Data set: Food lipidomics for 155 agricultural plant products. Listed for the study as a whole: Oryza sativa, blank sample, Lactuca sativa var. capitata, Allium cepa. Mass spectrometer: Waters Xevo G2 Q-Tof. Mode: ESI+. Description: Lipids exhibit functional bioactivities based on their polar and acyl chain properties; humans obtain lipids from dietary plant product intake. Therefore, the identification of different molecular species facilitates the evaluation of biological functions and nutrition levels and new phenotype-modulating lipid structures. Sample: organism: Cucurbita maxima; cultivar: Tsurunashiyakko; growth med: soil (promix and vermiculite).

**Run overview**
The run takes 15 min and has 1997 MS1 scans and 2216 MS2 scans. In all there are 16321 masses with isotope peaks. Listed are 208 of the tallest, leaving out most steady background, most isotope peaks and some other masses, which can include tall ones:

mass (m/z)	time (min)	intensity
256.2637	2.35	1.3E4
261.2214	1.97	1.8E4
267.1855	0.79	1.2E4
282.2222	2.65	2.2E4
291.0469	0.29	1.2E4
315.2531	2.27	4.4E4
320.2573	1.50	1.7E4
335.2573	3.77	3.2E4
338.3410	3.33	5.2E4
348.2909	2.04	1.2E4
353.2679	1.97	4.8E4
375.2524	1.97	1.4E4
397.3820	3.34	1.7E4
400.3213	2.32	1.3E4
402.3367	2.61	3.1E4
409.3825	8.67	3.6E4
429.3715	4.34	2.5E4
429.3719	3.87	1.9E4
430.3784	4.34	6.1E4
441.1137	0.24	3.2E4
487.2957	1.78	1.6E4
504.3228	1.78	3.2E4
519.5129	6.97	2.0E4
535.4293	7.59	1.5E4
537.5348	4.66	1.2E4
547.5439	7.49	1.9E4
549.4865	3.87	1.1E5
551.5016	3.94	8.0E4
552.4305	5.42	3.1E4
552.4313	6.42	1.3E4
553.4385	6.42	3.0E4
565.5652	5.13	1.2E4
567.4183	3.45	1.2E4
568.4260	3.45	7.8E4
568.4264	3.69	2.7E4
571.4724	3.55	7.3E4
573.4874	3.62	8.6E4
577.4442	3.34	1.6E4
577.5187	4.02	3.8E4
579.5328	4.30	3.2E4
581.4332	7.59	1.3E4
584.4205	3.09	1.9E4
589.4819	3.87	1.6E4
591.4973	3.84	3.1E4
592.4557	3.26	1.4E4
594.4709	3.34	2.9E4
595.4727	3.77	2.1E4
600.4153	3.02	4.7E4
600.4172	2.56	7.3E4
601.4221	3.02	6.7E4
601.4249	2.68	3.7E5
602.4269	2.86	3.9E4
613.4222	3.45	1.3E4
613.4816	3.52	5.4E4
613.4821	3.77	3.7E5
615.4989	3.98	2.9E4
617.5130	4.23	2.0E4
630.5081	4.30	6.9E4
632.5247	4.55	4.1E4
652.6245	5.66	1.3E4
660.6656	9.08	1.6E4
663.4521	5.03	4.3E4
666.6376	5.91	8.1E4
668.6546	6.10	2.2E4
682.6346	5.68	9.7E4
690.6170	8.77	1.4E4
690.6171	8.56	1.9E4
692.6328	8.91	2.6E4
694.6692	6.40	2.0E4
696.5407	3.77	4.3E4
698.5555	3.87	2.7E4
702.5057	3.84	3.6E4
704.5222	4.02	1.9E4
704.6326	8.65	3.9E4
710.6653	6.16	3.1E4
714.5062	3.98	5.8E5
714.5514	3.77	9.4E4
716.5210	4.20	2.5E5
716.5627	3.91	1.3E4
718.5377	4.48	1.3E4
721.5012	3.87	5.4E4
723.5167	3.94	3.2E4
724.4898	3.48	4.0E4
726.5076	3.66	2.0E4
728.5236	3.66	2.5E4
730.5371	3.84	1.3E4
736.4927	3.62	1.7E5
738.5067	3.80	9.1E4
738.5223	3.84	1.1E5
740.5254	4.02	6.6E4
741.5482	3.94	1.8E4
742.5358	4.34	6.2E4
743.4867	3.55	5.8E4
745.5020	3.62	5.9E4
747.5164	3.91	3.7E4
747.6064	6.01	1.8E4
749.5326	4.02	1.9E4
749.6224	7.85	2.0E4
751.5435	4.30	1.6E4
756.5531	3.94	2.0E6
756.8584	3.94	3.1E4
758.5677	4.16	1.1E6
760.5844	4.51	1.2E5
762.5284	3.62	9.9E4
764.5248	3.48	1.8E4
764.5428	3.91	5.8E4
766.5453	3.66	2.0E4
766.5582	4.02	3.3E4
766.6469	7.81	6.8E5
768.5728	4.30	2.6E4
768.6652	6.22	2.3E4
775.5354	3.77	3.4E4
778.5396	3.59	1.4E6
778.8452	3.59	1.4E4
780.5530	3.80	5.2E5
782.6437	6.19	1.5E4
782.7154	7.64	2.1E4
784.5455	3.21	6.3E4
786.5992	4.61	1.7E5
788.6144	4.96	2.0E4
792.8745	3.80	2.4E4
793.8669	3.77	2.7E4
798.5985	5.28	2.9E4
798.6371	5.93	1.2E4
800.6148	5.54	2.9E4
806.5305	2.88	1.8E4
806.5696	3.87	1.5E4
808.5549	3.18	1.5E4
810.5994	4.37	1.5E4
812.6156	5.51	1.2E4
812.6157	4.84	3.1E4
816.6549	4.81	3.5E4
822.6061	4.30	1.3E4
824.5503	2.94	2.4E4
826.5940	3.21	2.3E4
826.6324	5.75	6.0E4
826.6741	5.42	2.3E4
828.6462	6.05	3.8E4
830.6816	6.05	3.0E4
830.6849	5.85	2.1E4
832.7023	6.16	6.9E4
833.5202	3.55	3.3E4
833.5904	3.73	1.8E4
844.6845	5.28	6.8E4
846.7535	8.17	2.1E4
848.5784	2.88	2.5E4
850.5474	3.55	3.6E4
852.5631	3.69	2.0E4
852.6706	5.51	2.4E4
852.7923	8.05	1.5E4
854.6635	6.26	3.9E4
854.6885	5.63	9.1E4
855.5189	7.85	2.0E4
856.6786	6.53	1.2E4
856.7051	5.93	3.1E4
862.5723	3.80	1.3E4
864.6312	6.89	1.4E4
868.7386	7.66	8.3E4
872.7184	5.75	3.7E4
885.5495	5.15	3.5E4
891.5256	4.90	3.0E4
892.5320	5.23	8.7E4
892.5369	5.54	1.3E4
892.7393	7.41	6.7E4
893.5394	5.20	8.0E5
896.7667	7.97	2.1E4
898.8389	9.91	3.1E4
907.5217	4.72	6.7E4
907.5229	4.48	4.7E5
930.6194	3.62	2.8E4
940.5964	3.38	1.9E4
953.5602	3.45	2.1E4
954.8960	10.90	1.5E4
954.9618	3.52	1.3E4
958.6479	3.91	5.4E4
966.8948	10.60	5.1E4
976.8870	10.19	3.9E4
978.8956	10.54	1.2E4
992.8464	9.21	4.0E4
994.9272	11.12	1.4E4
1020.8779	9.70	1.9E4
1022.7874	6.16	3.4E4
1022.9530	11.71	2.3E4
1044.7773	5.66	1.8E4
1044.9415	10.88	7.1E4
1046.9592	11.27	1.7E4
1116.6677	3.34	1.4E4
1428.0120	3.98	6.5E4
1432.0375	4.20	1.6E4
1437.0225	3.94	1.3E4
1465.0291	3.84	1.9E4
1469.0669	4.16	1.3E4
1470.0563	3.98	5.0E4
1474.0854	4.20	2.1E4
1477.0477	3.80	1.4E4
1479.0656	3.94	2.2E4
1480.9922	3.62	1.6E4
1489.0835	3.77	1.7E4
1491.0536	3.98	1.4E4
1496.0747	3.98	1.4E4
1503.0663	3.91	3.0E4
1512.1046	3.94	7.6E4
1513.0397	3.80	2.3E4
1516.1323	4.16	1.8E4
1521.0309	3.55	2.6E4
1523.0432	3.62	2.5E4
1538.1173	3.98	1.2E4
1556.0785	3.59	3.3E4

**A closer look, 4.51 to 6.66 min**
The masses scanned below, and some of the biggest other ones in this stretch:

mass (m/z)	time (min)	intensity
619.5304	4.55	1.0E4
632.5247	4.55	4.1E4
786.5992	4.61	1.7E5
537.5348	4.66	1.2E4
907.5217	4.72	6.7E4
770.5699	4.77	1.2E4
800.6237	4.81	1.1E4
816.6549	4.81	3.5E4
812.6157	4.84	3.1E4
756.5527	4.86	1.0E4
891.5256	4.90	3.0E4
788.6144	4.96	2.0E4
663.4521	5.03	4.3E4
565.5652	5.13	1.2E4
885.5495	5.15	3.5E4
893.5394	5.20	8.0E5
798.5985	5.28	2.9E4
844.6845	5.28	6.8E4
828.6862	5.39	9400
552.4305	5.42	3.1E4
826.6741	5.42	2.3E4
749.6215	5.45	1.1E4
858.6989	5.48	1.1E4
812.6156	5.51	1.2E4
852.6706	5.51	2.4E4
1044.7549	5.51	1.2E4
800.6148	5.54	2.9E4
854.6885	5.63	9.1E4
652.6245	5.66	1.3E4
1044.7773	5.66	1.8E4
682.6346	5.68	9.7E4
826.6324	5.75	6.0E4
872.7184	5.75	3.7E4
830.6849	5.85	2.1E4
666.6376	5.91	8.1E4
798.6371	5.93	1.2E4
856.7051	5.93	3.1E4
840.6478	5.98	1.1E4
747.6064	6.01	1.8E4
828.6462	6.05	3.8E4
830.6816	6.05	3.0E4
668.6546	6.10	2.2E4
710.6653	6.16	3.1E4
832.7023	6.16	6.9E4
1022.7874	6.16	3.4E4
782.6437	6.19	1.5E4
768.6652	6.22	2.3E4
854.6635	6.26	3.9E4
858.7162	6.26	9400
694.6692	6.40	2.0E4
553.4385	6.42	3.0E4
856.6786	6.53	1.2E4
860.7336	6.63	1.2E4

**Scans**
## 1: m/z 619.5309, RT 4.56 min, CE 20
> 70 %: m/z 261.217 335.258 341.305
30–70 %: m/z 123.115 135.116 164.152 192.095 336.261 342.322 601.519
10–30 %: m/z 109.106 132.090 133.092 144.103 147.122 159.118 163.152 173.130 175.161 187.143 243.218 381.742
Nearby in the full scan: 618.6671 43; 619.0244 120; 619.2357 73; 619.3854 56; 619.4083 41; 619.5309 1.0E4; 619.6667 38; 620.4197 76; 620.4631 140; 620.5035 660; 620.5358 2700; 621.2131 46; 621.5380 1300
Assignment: Tentative composition C39H71O5+. Much of the strong signal is not assigned to this ion.

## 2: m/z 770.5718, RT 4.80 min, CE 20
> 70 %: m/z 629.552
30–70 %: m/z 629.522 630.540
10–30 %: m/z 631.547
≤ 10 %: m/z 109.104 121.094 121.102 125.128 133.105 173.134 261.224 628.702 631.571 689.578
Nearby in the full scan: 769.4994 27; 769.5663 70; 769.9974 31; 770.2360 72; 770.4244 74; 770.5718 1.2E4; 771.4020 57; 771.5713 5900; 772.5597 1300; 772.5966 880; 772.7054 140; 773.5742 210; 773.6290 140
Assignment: Lipid: PE 38:3 (C43H80NO8P, [M+H]+). Only the total of carbons and double bonds is known.
Peaks:
- m/z 631.571 C41H75O4+ loss of C2H6NO4P
- m/z 629.552 C41H73O4+ loss of C2H8NO4P

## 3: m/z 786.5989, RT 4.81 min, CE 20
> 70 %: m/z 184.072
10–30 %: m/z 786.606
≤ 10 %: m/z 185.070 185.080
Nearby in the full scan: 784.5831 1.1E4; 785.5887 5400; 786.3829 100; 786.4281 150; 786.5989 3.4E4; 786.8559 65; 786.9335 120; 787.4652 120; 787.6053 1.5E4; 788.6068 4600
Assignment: The ion is C44H85NO8P+. Likely class: Glycerophospholipids.
Peaks:
- m/z 786.606 C44H85NO8P+ precursor
- m/z 184.072 C5H15NO4P+

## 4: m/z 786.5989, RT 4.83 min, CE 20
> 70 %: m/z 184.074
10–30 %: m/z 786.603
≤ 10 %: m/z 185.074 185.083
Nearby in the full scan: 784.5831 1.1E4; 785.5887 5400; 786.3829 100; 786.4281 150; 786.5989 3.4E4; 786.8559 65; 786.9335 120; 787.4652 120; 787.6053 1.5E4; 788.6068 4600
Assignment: The ion is C44H85NO8P+. Likely class: Glycerophospholipids.

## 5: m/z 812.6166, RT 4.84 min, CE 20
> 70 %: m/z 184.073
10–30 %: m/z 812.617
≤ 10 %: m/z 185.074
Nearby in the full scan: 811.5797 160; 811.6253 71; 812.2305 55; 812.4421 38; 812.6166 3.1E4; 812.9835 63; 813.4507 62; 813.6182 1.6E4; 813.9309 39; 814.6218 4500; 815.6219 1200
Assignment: [M+H]+ of PC 38:3, C46H86NO8P.
Peaks:
- m/z 812.617 C46H87NO8P+ precursor
- m/z 184.073 C5H15NO4P+

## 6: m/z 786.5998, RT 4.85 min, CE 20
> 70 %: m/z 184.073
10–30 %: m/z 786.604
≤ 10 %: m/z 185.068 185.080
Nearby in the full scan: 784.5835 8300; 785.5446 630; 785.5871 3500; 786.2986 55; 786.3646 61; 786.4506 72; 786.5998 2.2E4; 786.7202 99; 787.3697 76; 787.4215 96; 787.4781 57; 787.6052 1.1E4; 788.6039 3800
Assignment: Level 3: PC 36:2 | C44H84NO8P | [M+H]+. Sum composition; the individual chains are not resolved.
Peaks:
- m/z 786.604 C44H85NO8P+ precursor
- m/z 184.073 C5H15NO4P+

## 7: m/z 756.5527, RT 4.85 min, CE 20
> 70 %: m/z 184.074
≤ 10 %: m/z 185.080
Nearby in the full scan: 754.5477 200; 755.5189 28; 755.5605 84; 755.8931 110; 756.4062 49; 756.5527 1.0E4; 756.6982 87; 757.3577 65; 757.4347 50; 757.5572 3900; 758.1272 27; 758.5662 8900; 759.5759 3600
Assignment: Likely formula C42H78NO8P ([M+H]+, ion C42H79NO8P+). Likely class: Glycerophospholipids.

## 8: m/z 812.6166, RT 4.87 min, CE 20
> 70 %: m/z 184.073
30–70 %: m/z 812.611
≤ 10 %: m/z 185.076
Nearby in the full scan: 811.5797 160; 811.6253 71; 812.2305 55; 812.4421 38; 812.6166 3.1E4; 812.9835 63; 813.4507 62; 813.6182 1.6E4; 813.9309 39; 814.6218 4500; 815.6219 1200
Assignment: [M+H]+ of PC 38:3, C46H86NO8P (rule-based lipid annotation). Only the total of carbons and double bonds is known.
Peaks:
- m/z 812.611 C46H87NO8P+ precursor
- m/z 184.073 C5H15NO4P+

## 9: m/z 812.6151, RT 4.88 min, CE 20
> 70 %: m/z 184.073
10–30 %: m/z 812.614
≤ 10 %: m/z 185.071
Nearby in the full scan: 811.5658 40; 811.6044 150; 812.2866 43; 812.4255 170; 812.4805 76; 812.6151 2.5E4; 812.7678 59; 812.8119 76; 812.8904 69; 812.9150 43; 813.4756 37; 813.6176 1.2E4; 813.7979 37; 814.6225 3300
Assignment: PC 38:3, C46H86NO8P, [M+H]+; phosphatidylcholine by its class-specific fragments. Sum composition; the individual chains are not resolved.
Peaks:
- m/z 812.614 C46H87NO8P+ precursor
- m/z 184.073 C5H15NO4P+

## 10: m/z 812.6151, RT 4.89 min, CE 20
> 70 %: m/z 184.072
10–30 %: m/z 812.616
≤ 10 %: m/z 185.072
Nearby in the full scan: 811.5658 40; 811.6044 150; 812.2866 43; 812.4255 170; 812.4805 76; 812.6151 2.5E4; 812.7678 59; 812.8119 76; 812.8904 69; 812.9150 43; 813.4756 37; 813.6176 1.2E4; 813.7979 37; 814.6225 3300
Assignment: phosphatidylcholine; PC 38:3; C46H86NO8P; [M+H]+. Sum composition; the individual chains are not resolved.
Peaks:
- m/z 812.616 C46H87NO8P+ precursor
- m/z 184.072 C5H15NO4P+

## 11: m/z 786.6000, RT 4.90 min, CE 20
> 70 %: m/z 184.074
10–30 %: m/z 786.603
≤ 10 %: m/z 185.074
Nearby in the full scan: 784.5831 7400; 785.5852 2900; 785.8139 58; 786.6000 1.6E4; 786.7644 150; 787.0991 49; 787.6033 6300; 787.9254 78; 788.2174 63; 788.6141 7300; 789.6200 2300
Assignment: The ion is C44H85NO8P+. Likely class: Glycerophospholipids.

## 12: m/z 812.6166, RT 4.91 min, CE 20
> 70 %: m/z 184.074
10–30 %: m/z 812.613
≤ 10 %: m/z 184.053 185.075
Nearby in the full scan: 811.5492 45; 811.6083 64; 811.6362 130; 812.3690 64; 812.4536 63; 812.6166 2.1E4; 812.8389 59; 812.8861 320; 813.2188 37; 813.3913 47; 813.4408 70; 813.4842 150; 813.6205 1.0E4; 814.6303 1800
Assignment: [M+H]+ of PC 38:3, C46H86NO8P (rule-based lipid annotation). Sum composition; the individual chains are not resolved.

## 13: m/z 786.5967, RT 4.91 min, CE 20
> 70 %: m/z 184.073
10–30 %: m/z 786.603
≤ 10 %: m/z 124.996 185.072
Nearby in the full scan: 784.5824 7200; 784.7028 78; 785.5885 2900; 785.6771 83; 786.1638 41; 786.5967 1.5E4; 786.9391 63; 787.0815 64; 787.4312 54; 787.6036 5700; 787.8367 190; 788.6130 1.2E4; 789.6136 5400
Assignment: Lipid: PC 36:2 (C44H84NO8P, [M+H]+). Sum composition; the individual chains are not resolved.
Peaks:
- m/z 786.603 C44H85NO8P+ precursor
- m/z 184.073 C5H15NO4P+

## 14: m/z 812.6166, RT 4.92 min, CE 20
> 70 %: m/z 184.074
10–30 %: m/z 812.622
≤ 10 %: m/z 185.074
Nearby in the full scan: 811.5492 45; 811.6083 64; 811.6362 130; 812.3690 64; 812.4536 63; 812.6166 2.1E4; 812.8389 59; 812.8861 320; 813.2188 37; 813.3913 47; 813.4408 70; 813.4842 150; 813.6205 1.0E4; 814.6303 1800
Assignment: Level 3: PC 38:3 | C46H86NO8P | [M+H]+. Only the total of carbons and double bonds is known.

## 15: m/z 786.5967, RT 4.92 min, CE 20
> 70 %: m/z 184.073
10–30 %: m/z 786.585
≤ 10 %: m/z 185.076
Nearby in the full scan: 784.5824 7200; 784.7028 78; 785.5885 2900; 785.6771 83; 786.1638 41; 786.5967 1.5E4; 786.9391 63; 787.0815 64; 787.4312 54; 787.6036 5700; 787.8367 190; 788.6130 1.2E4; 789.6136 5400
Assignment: Level 3: PC 36:2 | C44H84NO8P | [M+H]+. Sum composition; the individual chains are not resolved.
Peaks:
- m/z 184.073 C5H15NO4P+

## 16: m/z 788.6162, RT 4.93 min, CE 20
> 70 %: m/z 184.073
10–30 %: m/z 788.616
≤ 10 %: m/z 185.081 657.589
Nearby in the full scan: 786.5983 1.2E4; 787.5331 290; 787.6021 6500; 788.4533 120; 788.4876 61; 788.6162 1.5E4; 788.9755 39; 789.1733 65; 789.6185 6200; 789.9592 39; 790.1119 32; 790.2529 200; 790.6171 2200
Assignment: phosphatidylcholine; PC 36:1; C44H86NO8P; [M+H]+. Sum composition; the individual chains are not resolved.
Peaks:
- m/z 788.616 C44H87NO8P+ precursor
- m/z 185.081 C9H13O4+
- m/z 184.073 C5H15NO4P+

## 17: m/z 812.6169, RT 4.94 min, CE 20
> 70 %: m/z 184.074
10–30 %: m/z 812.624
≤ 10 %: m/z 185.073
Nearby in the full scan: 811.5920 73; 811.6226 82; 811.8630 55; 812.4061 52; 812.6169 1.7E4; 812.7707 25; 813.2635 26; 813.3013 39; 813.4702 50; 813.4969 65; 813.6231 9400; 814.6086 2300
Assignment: Fragments are those of a phosphatidylcholine. Mass fits PC 38:3, C46H86NO8P, as [M+H]+. Only the total of carbons and double bonds is known.

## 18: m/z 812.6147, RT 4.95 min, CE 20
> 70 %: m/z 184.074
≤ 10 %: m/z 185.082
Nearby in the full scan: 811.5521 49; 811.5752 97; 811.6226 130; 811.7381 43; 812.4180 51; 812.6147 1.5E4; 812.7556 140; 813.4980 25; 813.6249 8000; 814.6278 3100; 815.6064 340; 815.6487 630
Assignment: Likely formula C46H86NO8P ([M+H]+, ion C46H87NO8P+). Likely class: Glycerophospholipids.
Peaks:
- m/z 185.082 C9H13O4+

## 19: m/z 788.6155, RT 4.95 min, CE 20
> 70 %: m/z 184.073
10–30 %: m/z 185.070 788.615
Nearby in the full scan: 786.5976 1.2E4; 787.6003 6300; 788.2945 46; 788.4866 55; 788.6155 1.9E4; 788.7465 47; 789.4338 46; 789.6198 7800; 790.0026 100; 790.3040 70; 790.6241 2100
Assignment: Fragments are those of a phosphatidylcholine. Mass fits PC 36:1, C44H86NO8P, as [M+H]+.
Peaks:
- m/z 788.615 C44H87NO8P+ precursor
- m/z 184.073 C5H15NO4P+

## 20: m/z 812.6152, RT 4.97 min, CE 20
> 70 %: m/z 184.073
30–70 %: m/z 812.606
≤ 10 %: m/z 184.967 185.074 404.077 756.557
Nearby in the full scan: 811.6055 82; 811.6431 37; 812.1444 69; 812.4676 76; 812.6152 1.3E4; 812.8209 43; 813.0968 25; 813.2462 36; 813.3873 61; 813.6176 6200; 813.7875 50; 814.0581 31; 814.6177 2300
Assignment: Lipid: PC 38:3 (C46H86NO8P, [M+H]+). Sum composition; the individual chains are not resolved.
Peaks:
- m/z 184.073 C5H15NO4P+

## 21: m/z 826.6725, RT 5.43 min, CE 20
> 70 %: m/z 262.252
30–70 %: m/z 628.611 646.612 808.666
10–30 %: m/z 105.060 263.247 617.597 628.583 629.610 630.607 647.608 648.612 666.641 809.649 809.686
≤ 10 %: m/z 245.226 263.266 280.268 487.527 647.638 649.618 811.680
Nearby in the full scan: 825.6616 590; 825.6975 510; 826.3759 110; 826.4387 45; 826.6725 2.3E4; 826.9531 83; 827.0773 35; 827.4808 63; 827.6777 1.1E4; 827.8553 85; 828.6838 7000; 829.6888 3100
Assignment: Probably HexCer 42:2;O3, C48H91NO9, as [M+H]+.
Peaks:
- m/z 809.649 C48H89O9+ loss of NH3
- m/z 808.666 C48H90NO8+ loss of H2O
- m/z 666.641 C42H84NO4+ loss of C6H8O5
- m/z 648.612 C45H78NO+
- m/z 647.638 C43H83O3+ loss of C5H9NO6
- m/z 647.608 C46H79O+
- m/z 646.612 C42H80NO3+ loss of C6H12O6
- m/z 630.607 C38H80NO5+ loss of C10H12O4
- m/z 629.610 C39H81O5+ loss of C9H11NO4
- m/z 628.583 C38H78NO5+ loss of C10H14O4
- m/z 617.597 C45H77+
- m/z 487.527 C35H67+
- m/z 262.252 C18H32N+
- m/z 245.226 C18H29+

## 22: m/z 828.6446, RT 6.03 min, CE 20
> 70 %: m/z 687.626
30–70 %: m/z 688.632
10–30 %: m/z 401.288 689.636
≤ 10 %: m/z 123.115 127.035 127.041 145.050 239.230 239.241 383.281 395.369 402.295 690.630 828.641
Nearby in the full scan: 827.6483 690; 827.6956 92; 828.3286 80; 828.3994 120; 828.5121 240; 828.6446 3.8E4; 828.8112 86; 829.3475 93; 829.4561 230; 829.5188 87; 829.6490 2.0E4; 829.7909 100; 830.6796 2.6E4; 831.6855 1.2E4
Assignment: Lipid: PE 42:2 (C47H90NO8P, [M+H]+). Only the total of carbons and double bonds is known.
Peaks:
- m/z 828.641 C47H91NO8P+ precursor
- m/z 687.626 C45H83O4+ loss of C2H8NO4P
- m/z 395.369 C29H47+
- m/z 383.281 C22H39O5+

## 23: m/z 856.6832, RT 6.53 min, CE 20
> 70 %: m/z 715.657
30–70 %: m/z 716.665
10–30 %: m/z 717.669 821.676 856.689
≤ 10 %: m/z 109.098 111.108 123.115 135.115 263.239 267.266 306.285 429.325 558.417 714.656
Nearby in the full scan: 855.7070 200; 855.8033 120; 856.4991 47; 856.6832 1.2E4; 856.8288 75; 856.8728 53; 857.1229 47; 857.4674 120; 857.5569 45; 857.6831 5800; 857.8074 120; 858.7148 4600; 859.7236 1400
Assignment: Likely formula C49H94NO8P ([M+H]+, ion C49H95NO8P+). Likely class: Glycerophospholipids.
Peaks:
- m/z 856.689 C49H95NO8P+ precursor
- m/z 716.665 C43H91NO4P+ loss of C6H4O4
- m/z 715.657 C47H87O4+ loss of C2H8NO4P

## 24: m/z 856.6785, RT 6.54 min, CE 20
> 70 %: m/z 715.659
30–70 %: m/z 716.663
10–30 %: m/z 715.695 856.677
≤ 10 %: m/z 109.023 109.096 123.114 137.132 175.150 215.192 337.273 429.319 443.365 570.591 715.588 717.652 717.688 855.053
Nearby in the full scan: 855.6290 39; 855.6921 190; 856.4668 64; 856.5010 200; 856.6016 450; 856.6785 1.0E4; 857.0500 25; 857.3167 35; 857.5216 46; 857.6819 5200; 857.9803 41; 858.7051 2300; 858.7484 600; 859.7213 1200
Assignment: Fragments are those of a phosphatidylethanolamine. Mass fits PE 44:2, C49H94NO8P, as [M+H]+.
Peaks:
- m/z 856.677 C49H95NO8P+ precursor
- m/z 717.652 C43H90O5P+ loss of C6H5NO3
- m/z 715.659 C47H87O4+ loss of C2H8NO4P
- m/z 570.591 C40H76N+
- m/z 175.150 C13H19+

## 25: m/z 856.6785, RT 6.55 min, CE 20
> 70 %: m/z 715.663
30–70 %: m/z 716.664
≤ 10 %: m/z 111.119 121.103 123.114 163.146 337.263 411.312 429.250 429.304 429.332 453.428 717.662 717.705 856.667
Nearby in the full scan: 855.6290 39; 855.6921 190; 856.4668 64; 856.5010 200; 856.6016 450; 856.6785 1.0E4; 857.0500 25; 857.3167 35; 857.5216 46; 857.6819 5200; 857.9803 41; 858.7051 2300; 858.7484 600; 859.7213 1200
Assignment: PE 44:2, C49H94NO8P, [M+H]+; phosphatidylethanolamine by its class-specific fragments. Sum composition; the individual chains are not resolved.
Peaks:
- m/z 716.664 C43H91NO4P+ loss of C6H4O4
- m/z 715.663 C47H87O4+ loss of C2H8NO4P
- m/z 453.428 C29H57O3+

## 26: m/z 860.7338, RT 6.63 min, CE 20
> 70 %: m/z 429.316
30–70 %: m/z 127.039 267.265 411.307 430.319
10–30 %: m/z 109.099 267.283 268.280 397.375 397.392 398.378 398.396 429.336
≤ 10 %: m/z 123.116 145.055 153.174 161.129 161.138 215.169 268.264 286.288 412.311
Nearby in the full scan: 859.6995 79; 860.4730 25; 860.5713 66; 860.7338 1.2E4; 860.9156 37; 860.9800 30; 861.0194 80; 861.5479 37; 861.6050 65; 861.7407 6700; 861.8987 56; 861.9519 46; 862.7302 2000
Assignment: Tentative composition C53H98NO7+. Likely class: Steroids and steroid derivatives.
Peaks:
- m/z 429.336 C28H45O3+
- m/z 429.316 C31H41O+
- m/z 398.396 C25H52NO2+
- m/z 398.378 C28H48N+
- m/z 268.264 C17H34NO+
- m/z 127.039 C6H7O3+
- m/z 123.116 C9H15+

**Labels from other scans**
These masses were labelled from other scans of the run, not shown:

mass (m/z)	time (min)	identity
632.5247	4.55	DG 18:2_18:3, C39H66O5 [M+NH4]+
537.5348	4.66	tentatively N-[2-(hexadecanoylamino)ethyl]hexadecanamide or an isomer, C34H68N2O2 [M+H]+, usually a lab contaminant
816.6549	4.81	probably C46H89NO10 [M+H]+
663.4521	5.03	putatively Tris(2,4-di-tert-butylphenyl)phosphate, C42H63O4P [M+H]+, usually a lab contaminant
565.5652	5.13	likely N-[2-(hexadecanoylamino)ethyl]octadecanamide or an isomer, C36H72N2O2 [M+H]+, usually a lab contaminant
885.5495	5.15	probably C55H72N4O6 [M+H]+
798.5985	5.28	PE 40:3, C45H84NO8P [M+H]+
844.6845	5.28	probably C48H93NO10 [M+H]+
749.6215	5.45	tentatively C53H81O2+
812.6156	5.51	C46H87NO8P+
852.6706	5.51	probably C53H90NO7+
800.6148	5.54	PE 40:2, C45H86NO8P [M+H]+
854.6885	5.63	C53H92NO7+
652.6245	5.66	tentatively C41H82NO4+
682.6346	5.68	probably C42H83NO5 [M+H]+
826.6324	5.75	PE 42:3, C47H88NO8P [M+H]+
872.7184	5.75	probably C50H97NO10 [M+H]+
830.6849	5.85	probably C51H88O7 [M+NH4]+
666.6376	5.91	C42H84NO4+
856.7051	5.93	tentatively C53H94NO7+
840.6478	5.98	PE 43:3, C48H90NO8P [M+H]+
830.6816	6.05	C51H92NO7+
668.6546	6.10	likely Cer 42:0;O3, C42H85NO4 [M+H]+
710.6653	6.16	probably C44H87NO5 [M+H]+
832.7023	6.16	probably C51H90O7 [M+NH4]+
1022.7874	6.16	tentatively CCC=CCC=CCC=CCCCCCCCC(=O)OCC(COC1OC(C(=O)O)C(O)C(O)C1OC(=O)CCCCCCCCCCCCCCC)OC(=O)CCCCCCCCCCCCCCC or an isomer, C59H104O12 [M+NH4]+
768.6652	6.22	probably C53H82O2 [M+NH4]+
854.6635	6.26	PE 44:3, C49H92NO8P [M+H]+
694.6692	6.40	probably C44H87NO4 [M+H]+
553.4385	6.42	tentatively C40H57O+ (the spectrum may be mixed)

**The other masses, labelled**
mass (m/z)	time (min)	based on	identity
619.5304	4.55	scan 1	tentatively C39H71O5+ (the spectrum may be mixed)
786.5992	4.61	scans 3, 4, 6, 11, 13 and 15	PC 36:2, C44H84NO8P [M+H]+
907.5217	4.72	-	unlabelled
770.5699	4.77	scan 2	PE 38:3, C43H80NO8P [M+H]+
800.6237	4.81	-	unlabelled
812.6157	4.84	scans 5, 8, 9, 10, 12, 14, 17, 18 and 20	PC 38:3, C46H86NO8P [M+H]+
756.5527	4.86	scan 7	probably C42H78NO8P [M+H]+
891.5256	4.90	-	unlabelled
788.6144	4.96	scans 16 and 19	PC 36:1, C44H86NO8P [M+H]+
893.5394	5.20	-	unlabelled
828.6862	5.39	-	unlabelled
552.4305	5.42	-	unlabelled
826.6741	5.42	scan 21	likely HexCer 42:2;O3, C48H91NO9 [M+H]+
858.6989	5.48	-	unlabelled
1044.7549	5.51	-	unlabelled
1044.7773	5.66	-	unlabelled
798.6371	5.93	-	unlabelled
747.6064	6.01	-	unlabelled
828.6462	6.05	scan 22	PE 42:2, C47H90NO8P [M+H]+
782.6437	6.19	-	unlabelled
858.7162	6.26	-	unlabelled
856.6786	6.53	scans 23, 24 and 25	PE 44:2, C49H94NO8P [M+H]+
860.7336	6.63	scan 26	tentatively C53H98NO7+